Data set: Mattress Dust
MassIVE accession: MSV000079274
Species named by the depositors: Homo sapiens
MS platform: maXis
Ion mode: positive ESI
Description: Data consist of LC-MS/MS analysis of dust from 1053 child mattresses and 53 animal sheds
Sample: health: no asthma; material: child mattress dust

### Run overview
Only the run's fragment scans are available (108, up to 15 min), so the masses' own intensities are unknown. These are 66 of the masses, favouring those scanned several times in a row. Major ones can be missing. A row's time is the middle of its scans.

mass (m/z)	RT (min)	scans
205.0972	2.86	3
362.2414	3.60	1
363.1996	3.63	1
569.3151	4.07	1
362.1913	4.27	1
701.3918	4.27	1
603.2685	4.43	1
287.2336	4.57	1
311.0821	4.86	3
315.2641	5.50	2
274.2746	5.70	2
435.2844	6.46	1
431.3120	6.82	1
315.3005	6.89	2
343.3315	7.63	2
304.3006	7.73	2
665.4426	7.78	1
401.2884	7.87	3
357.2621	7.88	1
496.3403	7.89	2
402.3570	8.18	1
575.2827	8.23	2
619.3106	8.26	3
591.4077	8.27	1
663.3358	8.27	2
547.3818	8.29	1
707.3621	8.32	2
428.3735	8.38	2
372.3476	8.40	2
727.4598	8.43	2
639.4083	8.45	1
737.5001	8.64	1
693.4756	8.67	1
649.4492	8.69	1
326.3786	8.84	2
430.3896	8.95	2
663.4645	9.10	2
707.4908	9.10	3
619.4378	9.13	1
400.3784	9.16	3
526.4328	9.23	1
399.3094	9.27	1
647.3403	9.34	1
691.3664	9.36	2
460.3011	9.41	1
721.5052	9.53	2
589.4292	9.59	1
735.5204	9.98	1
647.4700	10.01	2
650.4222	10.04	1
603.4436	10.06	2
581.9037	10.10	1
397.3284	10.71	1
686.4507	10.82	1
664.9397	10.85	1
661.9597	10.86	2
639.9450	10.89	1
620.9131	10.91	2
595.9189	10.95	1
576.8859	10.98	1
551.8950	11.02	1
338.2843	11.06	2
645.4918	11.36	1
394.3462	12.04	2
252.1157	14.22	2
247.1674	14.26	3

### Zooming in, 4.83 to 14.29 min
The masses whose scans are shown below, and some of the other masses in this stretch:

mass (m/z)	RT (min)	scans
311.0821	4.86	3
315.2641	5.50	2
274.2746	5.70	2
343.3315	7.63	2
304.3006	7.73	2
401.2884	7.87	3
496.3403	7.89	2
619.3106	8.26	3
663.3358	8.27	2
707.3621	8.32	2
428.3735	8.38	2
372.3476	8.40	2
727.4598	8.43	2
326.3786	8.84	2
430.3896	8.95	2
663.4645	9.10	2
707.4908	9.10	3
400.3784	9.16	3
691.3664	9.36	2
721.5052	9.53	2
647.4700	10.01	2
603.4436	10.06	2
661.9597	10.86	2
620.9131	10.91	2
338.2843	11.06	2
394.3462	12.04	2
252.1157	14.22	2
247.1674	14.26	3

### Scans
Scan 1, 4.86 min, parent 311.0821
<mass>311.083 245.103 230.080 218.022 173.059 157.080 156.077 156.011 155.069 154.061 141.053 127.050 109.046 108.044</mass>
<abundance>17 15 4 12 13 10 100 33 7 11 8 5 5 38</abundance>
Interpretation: Likely Sulfadimethoxine, COc1cc(NS(=O)(=O)c2ccc(N)cc2)nc(OC)n1 (C12H14N4O4S, [M+H]+). (p = 0.79). Class: Benzene and substituted derivatives.
Fragment ions:
  311.083: precursor
  245.103: C12H13N4O2+
  218.022: C6H8N3O4S+
  156.077: C6H10N3O2+
  156.011: C6H6NO2S+
  154.061: C6H8N3O2+
  141.053: C7H9O3+
  127.050: C5H7N2O2+
  108.044: C6H6NO+
Chance of each structure for C12H14N4O4S [M+H]+:
  Sulfadimethoxine, COc1cc(NS(=O)(=O)c2ccc(N)cc2)nc(OC)n1, p=0.79
  sulphamoprine, COc1cc(OC)nc(NS(=O)(=O)c2ccc(N)cc2)n1, p=0.09
  Sulfadoxine, COc1ncnc(NS(=O)(=O)c2ccc(N)cc2)c1OC, p=0.05
  something else, p=0.07

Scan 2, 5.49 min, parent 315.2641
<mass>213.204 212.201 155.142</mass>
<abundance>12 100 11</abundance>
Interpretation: Tentatively 2-[3-(decanoylamino)propyl-dimethylazaniumyl]acetate, CCCCCCCCCC(=O)NCCC[N+](C)(C)CC(=O)[O-] (C17H34N2O3, [M+H]+). (p = 0.54).
Fragment ions:
  212.201: C13H26NO+
  155.142: C10H19O+
Chance of each structure for C17H34N2O3 [M+H]+:
  2-[3-(decanoylamino)propyl-dimethylazaniumyl]acetate, CCCCCCCCCC(=O)NCCC[N+](C)(C)CC(=O)[O-], p=0.54
  something else, p=0.46

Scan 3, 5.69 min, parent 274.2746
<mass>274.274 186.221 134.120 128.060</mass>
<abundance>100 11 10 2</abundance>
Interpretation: Tentative composition C16H36NO2+.

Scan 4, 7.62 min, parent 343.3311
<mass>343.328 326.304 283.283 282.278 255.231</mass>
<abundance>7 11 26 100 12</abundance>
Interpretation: Likely formula C20H42N2O2 ([M+H]+, ion C20H43N2O2+). (p = 0.99).
Fragment ions:
  343.328: precursor
  326.304: C20H40NO2+
  282.278: C18H36NO+
  255.231: C16H31O2+

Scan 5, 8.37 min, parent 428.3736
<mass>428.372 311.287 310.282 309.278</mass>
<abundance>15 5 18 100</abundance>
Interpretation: Tentatively CCCCCCCCC=CCCCCCCCC(=O)OCC[N+](C)(CCO)CCO or a related isomer (C25H50NO4, [M]+). (p = 0.59).
Fragment ions:
  428.372: precursor
  309.278: C20H37O2+

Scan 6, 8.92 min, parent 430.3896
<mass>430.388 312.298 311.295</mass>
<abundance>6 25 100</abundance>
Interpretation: Tentatively bis(2-hydroxyethyl)-methyl-(2-octadecanoyloxyethyl)azanium, CCCCCCCCCCCCCCCCCC(=O)OCC[N+](C)(CCO)CCO or a related isomer (C25H52NO4, [M]+). (p = 0.62).
Fragment ions:
  430.388: precursor
  311.295: C20H39O2+

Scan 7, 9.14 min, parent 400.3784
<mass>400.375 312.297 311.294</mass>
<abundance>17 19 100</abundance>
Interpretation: Tentatively 2-hydroxyethyl-dimethyl-(2-octadecanoyloxyethyl)azanium, CCCCCCCCCCCCCCCCCC(=O)OCC[N+](C)(C)CCO or a related isomer (C24H50NO3, [M]+). (p = 0.59).
Fragment ions:
  400.375: precursor
  311.294: C20H39O2+

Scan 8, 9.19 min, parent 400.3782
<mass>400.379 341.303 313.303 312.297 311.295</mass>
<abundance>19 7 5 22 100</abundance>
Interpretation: Tentatively 2-hydroxyethyl-dimethyl-(2-octadecanoyloxyethyl)azanium, CCCCCCCCCCCCCCCCCC(=O)OCC[N+](C)(C)CCO or a related isomer (C24H50NO3, [M]+). (p = 0.59).
Fragment ions:
  400.379: precursor
  341.303: C21H41O3+
  311.295: C20H39O2+

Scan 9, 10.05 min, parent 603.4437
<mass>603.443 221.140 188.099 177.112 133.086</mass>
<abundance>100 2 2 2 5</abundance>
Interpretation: Likely formula C31H64O9 ([M+Na]+, ion C31H64NaO9+). This scan alone may not settle the call. (p = 0.77).
Chance of each structure for C31H64O9 [M+Na]+:
  CCCCCCCCCCCCCOCCOCCOCCOCCOCCOCCOCCOCCOCC, p=0.12
  CCCCCCCCCCCCCCCOCCOCCOCCOCCOCCOCCOCCOCCO, p=0.04
  CCCCCCCCCCCCOCC(C)OCC(C)OCC(C)OCCOCCOCCOCCOCCO, p=0.03
  something else, p=0.81

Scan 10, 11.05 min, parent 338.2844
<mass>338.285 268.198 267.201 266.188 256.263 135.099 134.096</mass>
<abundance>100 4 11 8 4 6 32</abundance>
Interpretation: Likely CC(C)(C)CC(C)(C)c1ccc(Nc2ccc(C(C)(C)C)cc2)cc1 (C24H35N, [M+H]+). (p = 0.74). Class: Benzene and substituted derivatives.
Fragment ions:
  338.285: precursor
  266.188: C19H24N+
  134.096: C9H12N+
Chance of each structure for C24H35N [M+H]+:
  CC(C)(C)CC(C)(C)c1ccc(Nc2ccc(C(C)(C)C)cc2)cc1, p=0.74
  something else, p=0.26

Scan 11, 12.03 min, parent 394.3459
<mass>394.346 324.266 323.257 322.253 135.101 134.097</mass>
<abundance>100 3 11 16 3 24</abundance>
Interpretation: Likely DODPA, CC(C)(C)CC(C)(C)c1ccc(Nc2ccc(C(C)(C)CC(C)(C)C)cc2)cc1 (C28H43N, [M+H]+). (p = 0.71). Class: Benzene and substituted derivatives.
Fragment ions:
  394.346: precursor
  324.266: C23H34N+
  322.253: C23H32N+
  134.097: C9H12N+
Chance of each structure for C28H43N [M+H]+:
  DODPA, CC(C)(C)CC(C)(C)c1ccc(Nc2ccc(C(C)(C)CC(C)(C)C)cc2)cc1, p=0.71
  CCCCCC(C)(C)c1ccc(Nc2ccc(C(C)(C)CCCCC)cc2)cc1, p=0.12
  CCC(C)(C)C(C)(C)c1ccc(Nc2ccc(C(C)(C)C(C)(C)CC)cc2)cc1, p=0.04
  something else, p=0.13

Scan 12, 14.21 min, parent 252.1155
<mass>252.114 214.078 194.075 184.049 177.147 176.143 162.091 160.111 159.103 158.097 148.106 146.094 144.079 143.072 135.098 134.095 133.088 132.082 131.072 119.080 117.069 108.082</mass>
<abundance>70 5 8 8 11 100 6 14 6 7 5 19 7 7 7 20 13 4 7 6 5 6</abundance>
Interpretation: Tentative formulas, best first: C12H18N3OS+, score 0.27; C14H19ClNO+, score 0.15. Low-mass fragments fit 108.082 C7H10N+.

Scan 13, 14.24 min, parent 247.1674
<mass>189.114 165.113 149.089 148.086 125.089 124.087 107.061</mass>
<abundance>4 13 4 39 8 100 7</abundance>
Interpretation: Tentative composition C12H19N6+. (p = 0.74).
Fragment ions:
  189.114: C10H13N4+
  165.113: C8H13N4+
  148.086: C8H10N3+
  124.087: C6H10N3+
  107.061: C6H7N2+

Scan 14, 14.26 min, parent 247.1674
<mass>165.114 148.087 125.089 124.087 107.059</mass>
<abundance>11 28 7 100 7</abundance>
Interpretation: Tentative composition C12H19N6+. (p = 0.74).
Fragment ions:
  165.114: C8H13N4+
  148.087: C8H10N3+
  124.087: C6H10N3+
  107.059: C6H7N2+

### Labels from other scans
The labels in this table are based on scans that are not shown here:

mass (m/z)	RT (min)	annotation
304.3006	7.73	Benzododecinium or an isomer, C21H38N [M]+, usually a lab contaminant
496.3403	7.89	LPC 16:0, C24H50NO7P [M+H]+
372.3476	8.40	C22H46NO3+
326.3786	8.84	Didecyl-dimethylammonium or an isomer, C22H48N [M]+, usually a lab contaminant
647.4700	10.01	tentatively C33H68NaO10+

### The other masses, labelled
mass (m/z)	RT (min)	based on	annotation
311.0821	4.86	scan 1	likely Sulfadimethoxine, C12H14N4O4S [M+H]+, often an added standard
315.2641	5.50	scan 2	tentatively 2-[3-(decanoylamino)propyl-dimethylazaniumyl]acetate, C17H34N2O3 [M+H]+, usually a lab contaminant
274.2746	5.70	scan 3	tentatively C16H36NO2+
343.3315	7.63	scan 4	probably C20H42N2O2 [M+H]+
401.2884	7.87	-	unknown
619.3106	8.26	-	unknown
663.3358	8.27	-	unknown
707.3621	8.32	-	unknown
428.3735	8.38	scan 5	tentatively CCCCCCCCC=CCCCCCCCC(=O)OCC[N+](C)(CCO)CCO or an isomer, C25H50NO4 [M]+, usually a lab contaminant
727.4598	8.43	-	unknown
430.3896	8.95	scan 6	tentatively bis(2-hydroxyethyl)-methyl-(2-octadecanoyloxyethyl)azanium or an isomer, C25H52NO4 [M]+, usually a lab contaminant
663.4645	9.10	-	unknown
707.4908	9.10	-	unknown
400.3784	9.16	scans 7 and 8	tentatively 2-hydroxyethyl-dimethyl-(2-octadecanoyloxyethyl)azanium or an isomer, C24H50NO3 [M]+, usually a lab contaminant
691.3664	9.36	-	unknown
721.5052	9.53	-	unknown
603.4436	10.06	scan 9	probably C31H64O9 [M+Na]+
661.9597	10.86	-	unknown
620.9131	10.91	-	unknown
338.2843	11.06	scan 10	likely CC(C)(C)CC(C)(C)c1ccc(Nc2ccc(C(C)(C)C)cc2)cc1, C24H35N [M+H]+, usually a lab contaminant
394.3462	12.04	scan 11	likely DODPA, C28H43N [M+H]+, usually a lab contaminant
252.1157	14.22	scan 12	unknown
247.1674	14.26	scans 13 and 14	tentatively C12H19N6+